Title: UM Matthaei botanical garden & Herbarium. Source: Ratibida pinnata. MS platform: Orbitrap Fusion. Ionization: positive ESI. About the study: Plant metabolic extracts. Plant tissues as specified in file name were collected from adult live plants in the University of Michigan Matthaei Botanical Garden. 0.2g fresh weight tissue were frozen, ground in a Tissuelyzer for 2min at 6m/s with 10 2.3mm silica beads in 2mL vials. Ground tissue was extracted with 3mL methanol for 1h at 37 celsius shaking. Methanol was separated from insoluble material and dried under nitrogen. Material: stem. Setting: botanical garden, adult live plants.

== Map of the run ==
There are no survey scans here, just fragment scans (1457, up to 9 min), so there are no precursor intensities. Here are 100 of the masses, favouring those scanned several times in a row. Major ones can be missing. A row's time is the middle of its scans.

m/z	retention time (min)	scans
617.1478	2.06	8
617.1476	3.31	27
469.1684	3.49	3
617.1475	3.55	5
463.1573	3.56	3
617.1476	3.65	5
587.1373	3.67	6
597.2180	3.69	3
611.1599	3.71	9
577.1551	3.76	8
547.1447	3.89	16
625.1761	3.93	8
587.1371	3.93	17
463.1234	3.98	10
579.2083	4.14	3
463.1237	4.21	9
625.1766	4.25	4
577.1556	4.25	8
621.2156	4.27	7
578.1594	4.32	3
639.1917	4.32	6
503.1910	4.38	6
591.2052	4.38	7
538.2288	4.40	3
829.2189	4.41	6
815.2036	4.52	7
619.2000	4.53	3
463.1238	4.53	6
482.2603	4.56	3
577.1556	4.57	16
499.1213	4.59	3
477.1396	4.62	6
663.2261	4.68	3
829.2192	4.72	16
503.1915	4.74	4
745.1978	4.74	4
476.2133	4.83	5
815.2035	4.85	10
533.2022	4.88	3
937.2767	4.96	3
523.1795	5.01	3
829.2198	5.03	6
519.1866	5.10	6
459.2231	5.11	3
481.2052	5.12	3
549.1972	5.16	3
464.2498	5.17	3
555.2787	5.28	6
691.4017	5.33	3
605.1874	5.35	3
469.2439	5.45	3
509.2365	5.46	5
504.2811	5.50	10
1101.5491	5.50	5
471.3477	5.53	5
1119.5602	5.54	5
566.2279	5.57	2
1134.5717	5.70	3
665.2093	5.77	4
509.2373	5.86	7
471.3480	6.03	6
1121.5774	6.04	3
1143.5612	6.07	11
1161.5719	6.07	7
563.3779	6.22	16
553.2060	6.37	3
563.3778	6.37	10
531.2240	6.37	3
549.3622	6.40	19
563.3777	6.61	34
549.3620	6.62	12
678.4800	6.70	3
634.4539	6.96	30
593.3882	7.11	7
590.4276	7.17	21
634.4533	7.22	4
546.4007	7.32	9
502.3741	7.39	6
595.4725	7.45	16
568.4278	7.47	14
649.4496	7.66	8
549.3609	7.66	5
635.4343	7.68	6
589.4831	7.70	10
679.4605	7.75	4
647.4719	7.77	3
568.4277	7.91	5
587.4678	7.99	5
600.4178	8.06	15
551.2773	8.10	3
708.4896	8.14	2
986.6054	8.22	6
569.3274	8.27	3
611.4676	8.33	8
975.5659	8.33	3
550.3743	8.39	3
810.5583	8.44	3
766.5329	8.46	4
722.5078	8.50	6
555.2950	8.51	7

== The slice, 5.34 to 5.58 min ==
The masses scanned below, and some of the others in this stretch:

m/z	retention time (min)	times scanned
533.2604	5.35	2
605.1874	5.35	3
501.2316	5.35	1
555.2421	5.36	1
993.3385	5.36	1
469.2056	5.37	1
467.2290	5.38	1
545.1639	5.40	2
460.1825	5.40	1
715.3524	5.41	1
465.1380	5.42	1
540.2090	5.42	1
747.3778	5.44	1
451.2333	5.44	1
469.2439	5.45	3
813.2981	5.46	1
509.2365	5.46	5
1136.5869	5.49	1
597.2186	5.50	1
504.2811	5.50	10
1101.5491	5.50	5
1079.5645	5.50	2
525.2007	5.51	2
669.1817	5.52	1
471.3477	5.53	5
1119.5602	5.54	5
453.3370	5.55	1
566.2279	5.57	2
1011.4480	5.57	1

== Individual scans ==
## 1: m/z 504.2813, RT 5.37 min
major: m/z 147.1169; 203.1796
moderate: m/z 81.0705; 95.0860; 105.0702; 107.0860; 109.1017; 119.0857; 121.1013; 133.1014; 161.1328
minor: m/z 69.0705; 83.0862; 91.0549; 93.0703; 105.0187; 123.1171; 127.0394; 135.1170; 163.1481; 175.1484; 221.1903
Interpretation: C24H42NO10+; most likely C24H38O10 as [M+NH4]+. No structure assigned. Confidence 0.97. Likely class: Prenol lipids.
Annotated peaks:
  221.1903 C15H25O+
  203.1796 C15H23+
  175.1484 C13H19+
  163.1481 C12H19+
  161.1328 C12H17+
  147.1169 C11H15+
  135.1170 C10H15+
  133.1014 C10H13+
  127.0394 C6H7O3+
  123.1171 C9H15+
  121.1013 C9H13+
  119.0857 C9H11+
  109.1017 C8H13+
  107.0860 C8H11+
  105.0702 C8H9+
  95.0860 C7H11+
  93.0703 C7H9+
  81.0705 C6H9+

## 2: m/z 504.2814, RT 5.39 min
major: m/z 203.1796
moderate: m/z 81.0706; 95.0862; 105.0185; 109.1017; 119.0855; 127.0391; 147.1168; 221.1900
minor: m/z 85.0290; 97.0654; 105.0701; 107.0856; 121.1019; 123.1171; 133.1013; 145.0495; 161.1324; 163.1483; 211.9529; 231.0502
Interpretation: C24H42NO10+; most likely C24H38O10 as [M+NH4]+. No structure assigned. Confidence 0.98. Likely class: Prenol lipids.
Annotated peaks:
  231.0502 C9H11O7+
  221.1900 C15H25O+
  203.1796 C15H23+
  163.1483 C12H19+
  161.1324 C12H17+
  147.1168 C11H15+
  145.0495 C6H9O4+
  133.1013 C10H13+
  127.0391 C6H7O3+
  123.1171 C9H15+
  121.1019 C9H13+
  119.0855 C9H11+
  109.1017 C8H13+
  107.0856 C8H11+
  105.0185 C3H5O4+
  95.0862 C7H11+
  85.0290 C4H5O2+
  81.0706 C6H9+

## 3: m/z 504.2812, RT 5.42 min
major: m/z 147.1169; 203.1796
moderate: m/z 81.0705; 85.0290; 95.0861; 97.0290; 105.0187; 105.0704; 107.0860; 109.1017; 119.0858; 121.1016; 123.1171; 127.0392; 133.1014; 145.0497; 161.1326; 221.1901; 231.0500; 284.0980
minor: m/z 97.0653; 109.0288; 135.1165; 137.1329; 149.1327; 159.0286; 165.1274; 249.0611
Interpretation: C24H42NO10+; most likely C24H38O10 as [M+NH4]+. No structure assigned. Confidence 0.98. Likely class: Prenol lipids.
Annotated peaks:
  284.0980 C9H18NO9+
  249.0611 C9H13O8+
  231.0500 C9H11O7+
  221.1901 C15H25O+
  203.1796 C15H23+
  161.1326 C12H17+
  159.0286 C6H7O5+
  149.1327 C11H17+
  147.1169 C11H15+
  145.0497 C6H9O4+
  137.1329 C10H17+
  133.1014 C10H13+
  127.0392 C6H7O3+
  123.1171 C9H15+
  121.1016 C9H13+
  119.0858 C9H11+
  109.1017 C8H13+
  109.0288 C6H5O2+
  107.0860 C8H11+
  105.0704 C8H9+
  105.0187 C3H5O4+
  97.0290 C5H5O2+
  95.0861 C7H11+
  85.0290 C4H5O2+
  81.0705 C6H9+

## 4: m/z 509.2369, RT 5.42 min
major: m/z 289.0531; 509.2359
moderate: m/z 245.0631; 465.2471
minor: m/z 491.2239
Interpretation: Comes out with scan 1, and together they fit one molecule, C24H38O10, as [M+NH4]+ there and [M+Na]+ here. The ion is then C24H38NaO10+.
Annotated peaks:
  509.2359 C24H38NaO10+ precursor
  465.2471 C23H38NaO8+
  289.0531 C9H14NaO9+
  245.0631 C8H14NaO7+

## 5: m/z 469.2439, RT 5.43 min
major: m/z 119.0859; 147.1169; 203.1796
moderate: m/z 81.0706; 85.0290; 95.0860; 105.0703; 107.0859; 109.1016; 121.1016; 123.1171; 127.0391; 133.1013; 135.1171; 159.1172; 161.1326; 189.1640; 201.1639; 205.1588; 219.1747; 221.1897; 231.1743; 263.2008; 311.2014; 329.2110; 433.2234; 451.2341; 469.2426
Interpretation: Ion formula C24H37O9+; adduct and structure open. Confidence 0.98.
Annotated peaks:
  469.2426 C24H37O9+ precursor
  451.2341 C24H35O8+
  433.2234 C24H33O7+
  329.2110 C21H29O3+
  311.2014 C21H27O2+
  263.2008 C17H27O2+
  231.1743 C16H23O+
  221.1897 C15H25O+
  219.1747 C15H23O+
  205.1588 C14H21O+
  203.1796 C15H23+
  201.1639 C15H21+
  189.1640 C14H21+
  161.1326 C12H17+
  159.1172 C12H15+
  147.1169 C11H15+
  135.1171 C10H15+
  133.1013 C10H13+
  127.0391 C6H7O3+
  123.1171 C9H15+
  121.1016 C9H13+
  119.0859 C9H11+
  109.1016 C8H13+
  107.0859 C8H11+
  105.0703 C8H9+
  95.0860 C7H11+
  85.0290 C4H5O2+
  81.0706 C6H9+

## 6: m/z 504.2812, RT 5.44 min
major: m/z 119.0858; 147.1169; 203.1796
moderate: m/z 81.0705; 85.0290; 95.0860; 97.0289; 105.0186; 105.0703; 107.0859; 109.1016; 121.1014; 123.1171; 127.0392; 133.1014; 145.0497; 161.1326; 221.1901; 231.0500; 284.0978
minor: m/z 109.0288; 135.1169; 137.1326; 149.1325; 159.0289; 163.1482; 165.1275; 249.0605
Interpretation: C24H42NO10+; most likely C24H38O10 as [M+NH4]+. No structure assigned. Confidence 0.98. Likely class: Prenol lipids.
Annotated peaks:
  284.0978 C9H18NO9+
  249.0605 C9H13O8+
  231.0500 C9H11O7+
  221.1901 C15H25O+
  203.1796 C15H23+
  165.1275 C11H17O+
  163.1482 C12H19+
  161.1326 C12H17+
  159.0289 C6H7O5+
  149.1325 C11H17+
  147.1169 C11H15+
  145.0497 C6H9O4+
  137.1326 C10H17+
  135.1169 C10H15+
  133.1014 C10H13+
  127.0392 C6H7O3+
  123.1171 C9H15+
  121.1014 C9H13+
  119.0858 C9H11+
  109.1016 C8H13+
  109.0288 C6H5O2+
  107.0859 C8H11+
  105.0703 C8H9+
  105.0186 C3H5O4+
  97.0289 C5H5O2+
  95.0860 C7H11+
  85.0290 C4H5O2+
  81.0705 C6H9+

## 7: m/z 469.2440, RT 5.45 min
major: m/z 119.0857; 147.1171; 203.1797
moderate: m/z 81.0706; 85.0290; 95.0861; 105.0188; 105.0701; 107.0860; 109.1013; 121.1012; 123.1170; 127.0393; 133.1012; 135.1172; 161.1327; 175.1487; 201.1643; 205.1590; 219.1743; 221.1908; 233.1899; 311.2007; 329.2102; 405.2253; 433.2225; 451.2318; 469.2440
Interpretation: Best ion formula, uncertain: C24H37O9+. Confidence 0.63.
Annotated peaks:
  469.2440 C24H37O9+ precursor
  451.2318 C24H35O8+
  433.2225 C24H33O7+
  329.2102 C21H29O3+
  311.2007 C21H27O2+
  233.1899 C16H25O+
  221.1908 C15H25O+
  219.1743 C15H23O+
  205.1590 C14H21O+
  203.1797 C15H23+
  201.1643 C15H21+
  175.1487 C13H19+
  161.1327 C12H17+
  147.1171 C11H15+
  135.1172 C10H15+
  133.1012 C10H13+
  127.0393 C6H7O3+
  123.1170 C9H15+
  121.1012 C9H13+
  119.0857 C9H11+
  109.1013 C8H13+
  107.0860 C8H11+
  105.0701 C8H9+
  105.0188 C3H5O4+
  95.0861 C7H11+
  85.0290 C4H5O2+
  81.0706 C6H9+

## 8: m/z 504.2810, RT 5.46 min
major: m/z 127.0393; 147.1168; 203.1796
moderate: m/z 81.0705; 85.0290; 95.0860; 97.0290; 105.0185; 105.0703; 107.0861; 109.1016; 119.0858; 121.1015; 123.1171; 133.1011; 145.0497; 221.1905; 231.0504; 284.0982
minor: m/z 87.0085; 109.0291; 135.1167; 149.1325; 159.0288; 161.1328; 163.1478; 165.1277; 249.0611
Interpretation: C24H42NO10+; most likely C24H38O10 as [M+NH4]+. No structure assigned. Confidence 0.98. Likely class: Prenol lipids.
Annotated peaks:
  284.0982 C9H18NO9+
  249.0611 C9H13O8+
  231.0504 C9H11O7+
  221.1905 C15H25O+
  203.1796 C15H23+
  165.1277 C11H17O+
  163.1478 C12H19+
  161.1328 C12H17+
  159.0288 C6H7O5+
  149.1325 C11H17+
  147.1168 C11H15+
  145.0497 C6H9O4+
  135.1167 C10H15+
  133.1011 C10H13+
  127.0393 C6H7O3+
  123.1171 C9H15+
  121.1015 C9H13+
  119.0858 C9H11+
  109.1016 C8H13+
  109.0291 C6H5O2+
  107.0861 C8H11+
  105.0703 C8H9+
  105.0185 C3H5O4+
  97.0290 C5H5O2+
  95.0860 C7H11+
  87.0085 C3H3O3+
  85.0290 C4H5O2+
  81.0705 C6H9+

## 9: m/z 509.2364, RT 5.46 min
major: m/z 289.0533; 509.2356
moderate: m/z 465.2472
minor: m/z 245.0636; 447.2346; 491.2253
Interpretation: Appears at about the same time as scan 1, and the two masses fit one molecule, C24H38O10, as [M+NH4]+ there and [M+Na]+ here. The ion is then C24H38NaO10+.
Annotated peaks:
  509.2356 C24H38NaO10+ precursor
  491.2253 C24H36NaO9+
  465.2472 C23H38NaO8+
  289.0533 C9H14NaO9+
  245.0636 C8H14NaO7+

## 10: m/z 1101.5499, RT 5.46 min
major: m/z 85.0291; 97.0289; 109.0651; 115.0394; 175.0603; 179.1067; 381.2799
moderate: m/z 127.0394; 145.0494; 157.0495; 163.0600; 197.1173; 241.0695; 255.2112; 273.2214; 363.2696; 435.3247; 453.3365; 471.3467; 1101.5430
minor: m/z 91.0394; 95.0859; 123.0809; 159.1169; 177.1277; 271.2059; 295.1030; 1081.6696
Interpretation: Ion formula C54H85O23+; adduct and structure open. Confidence 0.97.
Annotated peaks:
  1101.5430 C54H85O23+ precursor
  471.3467 C30H47O4+
  453.3365 C30H45O3+
  435.3247 C30H43O2+
  381.2799 C26H37O2+
  363.2696 C26H35O+
  295.1030 C11H19O9+
  273.2214 C19H29O+
  271.2059 C19H27O+
  255.2112 C19H27+
  197.1173 C11H17O3+
  179.1067 C11H15O2+
  177.1277 C12H17O+
  175.0603 C7H11O5+
  163.0600 C6H11O5+
  159.1169 C12H15+
  157.0495 C7H9O4+
  145.0494 C6H9O4+
  127.0394 C6H7O3+
  123.0809 C8H11O+
  115.0394 C5H7O3+
  109.0651 C7H9O+
  97.0289 C5H5O2+
  95.0859 C7H11+
  91.0394 C3H7O3+
  85.0291 C4H5O2+

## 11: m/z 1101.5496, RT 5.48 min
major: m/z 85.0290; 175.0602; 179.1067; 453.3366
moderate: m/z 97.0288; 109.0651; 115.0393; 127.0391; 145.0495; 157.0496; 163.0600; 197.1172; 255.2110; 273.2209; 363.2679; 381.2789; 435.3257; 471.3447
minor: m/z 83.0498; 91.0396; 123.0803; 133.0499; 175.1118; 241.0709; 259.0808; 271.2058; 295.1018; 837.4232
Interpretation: Ion formula C54H85O23+; adduct and structure open. Confidence 0.97.
Annotated peaks:
  453.3366 C30H45O3+
  435.3257 C30H43O2+
  381.2789 C26H37O2+
  363.2679 C26H35O+
  295.1018 C11H19O9+
  273.2209 C19H29O+
  271.2058 C19H27O+
  255.2110 C19H27+
  241.0709 C11H13O6+
  197.1172 C11H17O3+
  179.1067 C11H15O2+
  175.1118 C12H15O+
  175.0602 C7H11O5+
  163.0600 C6H11O5+
  157.0496 C7H9O4+
  145.0495 C6H9O4+
  133.0499 C5H9O4+
  127.0391 C6H7O3+
  115.0393 C5H7O3+
  109.0651 C7H9O+
  97.0288 C5H5O2+
  91.0396 C3H7O3+
  85.0290 C4H5O2+

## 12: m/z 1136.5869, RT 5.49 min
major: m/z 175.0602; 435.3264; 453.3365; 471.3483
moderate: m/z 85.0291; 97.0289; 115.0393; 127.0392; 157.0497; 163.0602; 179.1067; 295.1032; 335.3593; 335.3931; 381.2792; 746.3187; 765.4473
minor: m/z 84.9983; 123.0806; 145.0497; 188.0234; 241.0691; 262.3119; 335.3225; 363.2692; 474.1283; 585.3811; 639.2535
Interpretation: C54H90NO24+; most likely C54H86O24 as [M+NH4]+. No structure assigned. Confidence 0.96.
Annotated peaks:
  765.4473 C34H69O18+
  471.3483 C30H47O4+
  453.3365 C30H45O3+
  435.3264 C30H43O2+
  381.2792 C26H37O2+
  363.2692 C26H35O+
  295.1032 C11H19O9+
  179.1067 C11H15O2+
  175.0602 C7H11O5+
  163.0602 C6H11O5+
  157.0497 C7H9O4+
  145.0497 C6H9O4+
  127.0392 C6H7O3+
  123.0806 C8H11O+
  115.0393 C5H7O3+
  97.0289 C5H5O2+
  85.0291 C4H5O2+

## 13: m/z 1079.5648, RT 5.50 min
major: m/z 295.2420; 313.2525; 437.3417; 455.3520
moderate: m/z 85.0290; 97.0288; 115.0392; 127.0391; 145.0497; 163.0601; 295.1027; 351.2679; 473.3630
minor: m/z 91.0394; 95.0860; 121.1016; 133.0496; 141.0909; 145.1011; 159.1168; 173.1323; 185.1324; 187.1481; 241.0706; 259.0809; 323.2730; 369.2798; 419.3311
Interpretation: Ion formula C52H87O23+; adduct and structure open. Confidence 1.00.
Annotated peaks:
  473.3630 C30H49O4+
  455.3520 C30H47O3+
  437.3417 C30H45O2+
  419.3311 C30H43O+
  351.2679 C25H35O+
  323.2730 C24H35+
  313.2525 C22H33O+
  295.2420 C22H31+
  295.1027 C11H19O9+
  259.0809 C11H15O7+
  241.0706 C11H13O6+
  187.1481 C14H19+
  173.1323 C13H17+
  163.0601 C6H11O5+
  145.0497 C6H9O4+
  141.0909 C8H13O2+
  133.0496 C5H9O4+
  127.0391 C6H7O3+
  121.1016 C9H13+
  115.0392 C5H7O3+
  97.0288 C5H5O2+
  91.0394 C3H7O3+
  85.0290 C4H5O2+

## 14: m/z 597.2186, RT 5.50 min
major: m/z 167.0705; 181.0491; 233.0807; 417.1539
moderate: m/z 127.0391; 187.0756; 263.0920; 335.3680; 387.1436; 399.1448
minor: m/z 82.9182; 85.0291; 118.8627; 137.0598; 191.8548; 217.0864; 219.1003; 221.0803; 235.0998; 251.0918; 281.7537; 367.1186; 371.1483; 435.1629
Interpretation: [M+H]+ of C28H36O14; a weak lead is COc1cc(C(=O)C2COC(c3cc(OC)c(OC4OC(CO)C(O)C(O)C4O)c(OC)c3)C2CO)cc(OC)c1O or something close to it. Confidence 0.52. Likely class: Lignan glycosides.
Annotated peaks:
  417.1539 C22H25O8+
  399.1448 C22H23O7+
  387.1436 C21H23O7+
  371.1483 C21H23O6+
  263.0920 C14H15O5+
  251.0918 C13H15O5+
  233.0807 C13H13O4+
  221.0803 C12H13O4+
  217.0864 C13H13O3+
  187.0756 C12H11O2+
  181.0491 C9H9O4+
  167.0705 C9H11O3+
  137.0598 C8H9O2+
  127.0391 C6H7O3+
  85.0291 C4H5O2+

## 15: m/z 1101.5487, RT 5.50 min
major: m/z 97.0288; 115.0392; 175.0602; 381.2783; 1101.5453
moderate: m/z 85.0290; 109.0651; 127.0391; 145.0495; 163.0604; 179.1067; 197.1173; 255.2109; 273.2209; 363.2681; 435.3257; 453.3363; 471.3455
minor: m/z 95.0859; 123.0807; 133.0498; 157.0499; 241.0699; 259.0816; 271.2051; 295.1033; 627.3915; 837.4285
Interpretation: Ion formula C52H86NaO23+; adduct and structure open. Another ion of the same compound would help confirm this. Confidence 0.98.
Annotated peaks:
  1101.5453 C52H86NaO23+ precursor
  627.3915 C37H55O8+
  471.3455 C28H48NaO4+
  435.3257 C30H43O2+
  363.2681 C26H35O+
  295.1033 C11H19O9+
  273.2209 C19H29O+
  271.2051 C19H27O+
  259.0816 C11H15O7+
  255.2109 C19H27+
  197.1173 C11H17O3+
  179.1067 C11H15O2+
  175.0602 C7H11O5+
  163.0604 C6H11O5+
  157.0499 C7H9O4+
  145.0495 C6H9O4+
  133.0498 C5H9O4+
  127.0391 C6H7O3+
  123.0807 C8H11O+
  115.0392 C5H7O3+
  109.0651 C7H9O+
  97.0288 C5H5O2+
  95.0859 C7H11+
  85.0290 C4H5O2+

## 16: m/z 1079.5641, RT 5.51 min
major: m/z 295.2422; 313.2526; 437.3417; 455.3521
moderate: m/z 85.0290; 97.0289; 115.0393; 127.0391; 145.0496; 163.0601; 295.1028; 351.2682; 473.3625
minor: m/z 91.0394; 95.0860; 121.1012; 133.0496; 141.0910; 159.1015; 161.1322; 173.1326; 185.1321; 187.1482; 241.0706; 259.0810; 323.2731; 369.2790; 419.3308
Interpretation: Ion formula C52H87O23+; adduct and structure open. Confidence 1.00.
Annotated peaks:
  473.3625 C30H49O4+
  455.3521 C30H47O3+
  437.3417 C30H45O2+
  419.3308 C30H43O+
  351.2682 C25H35O+
  323.2731 C24H35+
  313.2526 C22H33O+
  295.2422 C22H31+
  295.1028 C11H19O9+
  259.0810 C11H15O7+
  241.0706 C11H13O6+
  187.1482 C14H19+
  173.1326 C13H17+
  163.0601 C6H11O5+
  145.0496 C6H9O4+
  133.0496 C5H9O4+
  127.0391 C6H7O3+
  121.1012 C9H13+
  115.0393 C5H7O3+
  97.0289 C5H5O2+
  91.0394 C3H7O3+
  85.0290 C4H5O2+

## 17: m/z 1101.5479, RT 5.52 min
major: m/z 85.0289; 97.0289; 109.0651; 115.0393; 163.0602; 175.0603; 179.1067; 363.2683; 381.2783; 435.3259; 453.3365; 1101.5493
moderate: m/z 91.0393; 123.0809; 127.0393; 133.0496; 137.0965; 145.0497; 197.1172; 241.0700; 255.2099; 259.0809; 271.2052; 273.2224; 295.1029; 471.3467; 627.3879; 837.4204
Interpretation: Ion formula C52H86NaO23+; adduct and structure open. Another ion of the same compound would help confirm this. Confidence 0.98.
Annotated peaks:
  1101.5493 C52H86NaO23+ precursor
  453.3365 C30H45O3+
  435.3259 C30H43O2+
  363.2683 C26H35O+
  295.1029 C11H19O9+
  273.2224 C19H29O+
  271.2052 C19H27O+
  259.0809 C11H15O7+
  241.0700 C11H13O6+
  197.1172 C11H17O3+
  179.1067 C11H15O2+
  175.0603 C7H11O5+
  163.0602 C6H11O5+
  145.0497 C6H9O4+
  137.0965 C9H13O+
  133.0496 C5H9O4+
  127.0393 C6H7O3+
  123.0809 C8H11O+
  115.0393 C5H7O3+
  109.0651 C7H9O+
  97.0289 C5H5O2+
  91.0393 C3H7O3+
  85.0289 C4H5O2+

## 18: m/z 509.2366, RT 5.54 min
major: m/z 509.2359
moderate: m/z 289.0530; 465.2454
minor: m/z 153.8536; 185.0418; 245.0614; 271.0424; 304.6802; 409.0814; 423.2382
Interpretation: Elutes with scan 1, and together they fit one molecule, C24H38O10, as [M+NH4]+ there and [M+Na]+ here. The ion is then C24H38NaO10+.
Annotated peaks:
  509.2359 C24H38NaO10+ precursor
  465.2454 C23H38NaO8+
  423.2382 C23H35O7+
  289.0530 C9H14NaO9+
  271.0424 C9H12NaO8+
  185.0418 C6H10NaO5+

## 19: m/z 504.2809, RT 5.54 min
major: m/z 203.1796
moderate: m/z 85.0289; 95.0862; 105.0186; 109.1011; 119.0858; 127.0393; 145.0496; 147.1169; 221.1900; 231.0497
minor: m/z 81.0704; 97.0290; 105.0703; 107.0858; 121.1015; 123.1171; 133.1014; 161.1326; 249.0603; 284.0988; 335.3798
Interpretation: C24H42NO10+; most likely C24H38O10 as [M+NH4]+. No structure assigned. Confidence 0.98. Likely class: Prenol lipids.
Annotated peaks:
  249.0603 C9H13O8+
  231.0497 C9H11O7+
  221.1900 C15H25O+
  203.1796 C15H23+
  161.1326 C12H17+
  147.1169 C11H15+
  145.0496 C6H9O4+
  133.1014 C10H13+
  127.0393 C6H7O3+
  123.1171 C9H15+
  119.0858 C9H11+
  109.1011 C8H13+
  107.0858 C8H11+
  105.0186 C3H5O4+
  95.0862 C7H11+
  85.0289 C4H5O2+
  81.0704 C6H9+

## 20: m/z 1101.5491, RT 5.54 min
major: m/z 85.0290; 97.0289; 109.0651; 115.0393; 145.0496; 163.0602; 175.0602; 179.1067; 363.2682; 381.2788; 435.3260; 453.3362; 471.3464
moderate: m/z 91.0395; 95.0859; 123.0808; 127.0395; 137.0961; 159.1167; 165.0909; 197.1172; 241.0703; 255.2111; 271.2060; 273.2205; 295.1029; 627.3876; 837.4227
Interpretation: Ion formula C54H85O23+; adduct and structure open. Confidence 0.97.
Annotated peaks:
  627.3876 C37H55O8+
  471.3464 C30H47O4+
  453.3362 C30H45O3+
  435.3260 C30H43O2+
  381.2788 C26H37O2+
  363.2682 C26H35O+
  295.1029 C11H19O9+
  271.2060 C19H27O+
  255.2111 C19H27+
  241.0703 C11H13O6+
  197.1172 C11H17O3+
  179.1067 C11H15O2+
  175.0602 C7H11O5+
  165.0909 C10H13O2+
  163.0602 C6H11O5+
  159.1167 C12H15+
  145.0496 C6H9O4+
  137.0961 C9H13O+
  127.0395 C6H7O3+
  123.0808 C8H11O+
  115.0393 C5H7O3+
  109.0651 C7H9O+
  97.0289 C5H5O2+
  95.0859 C7H11+
  91.0395 C3H7O3+
  85.0290 C4H5O2+

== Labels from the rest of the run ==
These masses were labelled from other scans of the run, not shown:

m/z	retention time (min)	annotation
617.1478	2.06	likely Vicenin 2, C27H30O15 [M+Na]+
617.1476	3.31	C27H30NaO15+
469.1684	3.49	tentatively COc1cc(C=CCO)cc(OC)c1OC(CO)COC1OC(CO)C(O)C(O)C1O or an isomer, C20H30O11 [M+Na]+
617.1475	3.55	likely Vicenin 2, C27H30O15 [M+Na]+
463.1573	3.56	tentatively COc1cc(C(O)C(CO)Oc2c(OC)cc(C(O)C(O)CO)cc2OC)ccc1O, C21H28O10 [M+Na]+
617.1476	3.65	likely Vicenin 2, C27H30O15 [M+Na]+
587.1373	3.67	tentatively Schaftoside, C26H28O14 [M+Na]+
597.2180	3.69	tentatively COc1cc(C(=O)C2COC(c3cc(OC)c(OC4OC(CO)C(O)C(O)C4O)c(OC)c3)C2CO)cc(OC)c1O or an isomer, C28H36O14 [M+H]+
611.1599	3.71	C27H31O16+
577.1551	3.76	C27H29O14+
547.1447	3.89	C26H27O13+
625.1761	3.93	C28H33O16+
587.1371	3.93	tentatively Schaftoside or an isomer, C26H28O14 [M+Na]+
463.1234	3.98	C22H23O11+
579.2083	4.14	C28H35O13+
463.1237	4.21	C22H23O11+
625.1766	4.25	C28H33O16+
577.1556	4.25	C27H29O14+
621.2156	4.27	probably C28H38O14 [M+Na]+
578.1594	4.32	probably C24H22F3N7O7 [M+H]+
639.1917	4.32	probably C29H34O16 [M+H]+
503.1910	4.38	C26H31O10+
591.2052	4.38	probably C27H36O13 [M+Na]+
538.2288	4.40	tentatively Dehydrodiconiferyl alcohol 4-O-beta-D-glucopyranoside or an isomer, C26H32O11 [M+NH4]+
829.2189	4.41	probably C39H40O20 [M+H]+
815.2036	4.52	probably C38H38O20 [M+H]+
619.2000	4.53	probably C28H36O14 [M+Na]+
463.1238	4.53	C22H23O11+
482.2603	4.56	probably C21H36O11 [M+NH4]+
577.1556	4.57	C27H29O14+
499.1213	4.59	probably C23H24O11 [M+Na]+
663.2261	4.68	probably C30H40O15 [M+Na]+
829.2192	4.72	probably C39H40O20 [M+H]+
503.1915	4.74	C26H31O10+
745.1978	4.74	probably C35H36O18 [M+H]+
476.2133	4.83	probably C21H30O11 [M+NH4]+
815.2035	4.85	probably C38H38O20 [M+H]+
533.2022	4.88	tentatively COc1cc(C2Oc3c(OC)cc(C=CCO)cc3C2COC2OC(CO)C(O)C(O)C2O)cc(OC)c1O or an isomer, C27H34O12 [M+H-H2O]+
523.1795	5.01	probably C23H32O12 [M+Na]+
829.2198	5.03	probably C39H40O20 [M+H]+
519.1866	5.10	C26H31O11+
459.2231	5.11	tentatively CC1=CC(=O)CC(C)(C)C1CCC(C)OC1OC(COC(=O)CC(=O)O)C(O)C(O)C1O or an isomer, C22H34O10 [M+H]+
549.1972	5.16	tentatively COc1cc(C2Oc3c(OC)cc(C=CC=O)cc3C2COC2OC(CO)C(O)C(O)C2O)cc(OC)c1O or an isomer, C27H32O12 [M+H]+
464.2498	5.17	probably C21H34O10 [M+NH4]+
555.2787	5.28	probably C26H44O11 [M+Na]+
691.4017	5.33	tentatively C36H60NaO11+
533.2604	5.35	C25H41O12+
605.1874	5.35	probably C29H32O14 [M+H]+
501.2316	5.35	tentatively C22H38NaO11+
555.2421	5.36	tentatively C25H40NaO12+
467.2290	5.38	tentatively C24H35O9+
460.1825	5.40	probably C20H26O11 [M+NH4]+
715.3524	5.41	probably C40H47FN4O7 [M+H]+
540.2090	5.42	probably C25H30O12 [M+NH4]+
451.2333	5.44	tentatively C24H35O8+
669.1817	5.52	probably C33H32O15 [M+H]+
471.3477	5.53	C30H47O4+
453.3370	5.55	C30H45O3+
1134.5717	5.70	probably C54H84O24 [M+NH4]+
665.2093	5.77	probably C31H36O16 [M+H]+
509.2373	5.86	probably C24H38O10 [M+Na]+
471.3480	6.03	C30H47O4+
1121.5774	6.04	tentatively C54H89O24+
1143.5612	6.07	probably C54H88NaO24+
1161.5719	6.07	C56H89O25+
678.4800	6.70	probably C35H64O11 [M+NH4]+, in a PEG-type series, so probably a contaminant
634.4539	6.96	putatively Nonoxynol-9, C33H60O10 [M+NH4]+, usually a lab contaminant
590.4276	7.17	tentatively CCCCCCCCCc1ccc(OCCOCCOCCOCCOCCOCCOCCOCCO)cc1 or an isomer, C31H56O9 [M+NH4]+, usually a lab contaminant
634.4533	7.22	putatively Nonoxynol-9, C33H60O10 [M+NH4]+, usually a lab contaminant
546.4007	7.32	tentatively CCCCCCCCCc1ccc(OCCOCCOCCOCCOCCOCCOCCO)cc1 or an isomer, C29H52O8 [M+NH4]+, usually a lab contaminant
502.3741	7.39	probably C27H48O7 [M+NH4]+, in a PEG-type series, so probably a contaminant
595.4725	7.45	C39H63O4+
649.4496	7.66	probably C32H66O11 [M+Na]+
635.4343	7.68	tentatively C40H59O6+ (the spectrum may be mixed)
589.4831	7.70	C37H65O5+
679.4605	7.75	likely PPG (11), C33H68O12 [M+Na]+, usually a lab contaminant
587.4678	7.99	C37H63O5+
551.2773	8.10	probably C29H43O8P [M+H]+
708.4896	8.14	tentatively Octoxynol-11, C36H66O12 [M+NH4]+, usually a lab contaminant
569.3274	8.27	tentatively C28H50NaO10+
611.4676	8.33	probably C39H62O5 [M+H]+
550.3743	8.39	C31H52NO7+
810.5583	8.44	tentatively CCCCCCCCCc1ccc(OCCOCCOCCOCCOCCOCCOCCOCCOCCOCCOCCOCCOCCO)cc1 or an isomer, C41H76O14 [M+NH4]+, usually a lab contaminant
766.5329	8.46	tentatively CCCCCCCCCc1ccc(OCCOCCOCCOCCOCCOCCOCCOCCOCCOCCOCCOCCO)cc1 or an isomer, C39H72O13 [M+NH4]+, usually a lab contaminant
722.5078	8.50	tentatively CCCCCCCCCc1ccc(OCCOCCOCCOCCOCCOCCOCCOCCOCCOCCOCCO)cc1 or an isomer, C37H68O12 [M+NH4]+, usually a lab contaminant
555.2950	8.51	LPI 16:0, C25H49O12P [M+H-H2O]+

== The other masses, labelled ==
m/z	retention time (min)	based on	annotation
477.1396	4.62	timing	probably [M+H]+ of the molecule that gives 499.1213 (C23H24O11)
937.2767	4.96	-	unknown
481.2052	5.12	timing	probably [M+Na]+ of the molecule that gives 459.2231 (C22H34O10)
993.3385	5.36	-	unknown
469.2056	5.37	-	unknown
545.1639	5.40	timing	probably [M+Na]+ of the molecule that gives 540.2090 (C25H30O12)
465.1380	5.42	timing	probably [M+Na]+ of the molecule that gives 460.1825 (C20H26O11)
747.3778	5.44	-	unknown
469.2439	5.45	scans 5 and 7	C24H37O9+
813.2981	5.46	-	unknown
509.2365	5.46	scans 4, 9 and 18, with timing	probably [M+Na]+ of the molecule that gives 504.2811 (C24H38O10)
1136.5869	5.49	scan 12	probably C54H86O24 [M+NH4]+
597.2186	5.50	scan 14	tentatively COc1cc(C(=O)C2COC(c3cc(OC)c(OC4OC(CO)C(O)C(O)C4O)c(OC)c3)C2CO)cc(OC)c1O or an isomer, C28H36O14 [M+H]+
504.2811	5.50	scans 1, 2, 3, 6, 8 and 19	probably C24H38O10 [M+NH4]+
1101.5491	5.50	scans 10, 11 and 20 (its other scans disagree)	C54H85O23+
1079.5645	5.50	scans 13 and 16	C52H87O23+
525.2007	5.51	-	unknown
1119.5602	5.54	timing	probably [M+H]+ of the molecule that gives 1136.5869 (C54H86O24)
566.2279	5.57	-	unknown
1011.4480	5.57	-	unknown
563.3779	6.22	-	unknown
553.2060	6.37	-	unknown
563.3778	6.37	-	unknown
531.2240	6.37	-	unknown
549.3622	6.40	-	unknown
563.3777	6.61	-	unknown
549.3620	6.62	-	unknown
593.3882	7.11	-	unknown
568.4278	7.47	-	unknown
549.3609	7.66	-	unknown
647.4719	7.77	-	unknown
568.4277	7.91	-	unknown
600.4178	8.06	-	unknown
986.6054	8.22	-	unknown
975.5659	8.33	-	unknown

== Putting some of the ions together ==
- At 4.59 min, 2 masses probably come from one molecule, C23H24O11: 499.1213 [M+Na]+ and 477.1396 [M+H]+.
- At 5.11 min, 2 masses probably come from one molecule, tentatively CC1=CC(=O)CC(C)(C)C1CCC(C)OC1OC(COC(=O)CC(=O)O)C(O)C(O)C1O or an isomer (C22H34O10): 459.2231 [M+H]+ and 481.2052 [M+Na]+.
- At 5.40 min, 2 masses probably come from one molecule, C20H26O11: 460.1825 [M+NH4]+ and 465.1380 [M+Na]+.
- At 5.42 min, 2 masses probably come from one molecule, C25H30O12: 540.2090 [M+NH4]+ and 545.1639 [M+Na]+.
- At 5.49 min, 2 masses probably come from one molecule, C54H86O24: 1136.5869 [M+NH4]+ and 1119.5602 [M+H]+.
- At 5.50 min, 2 masses probably come from one molecule, C24H38O10: 504.2811 [M+NH4]+ and 509.2365 [M+Na]+.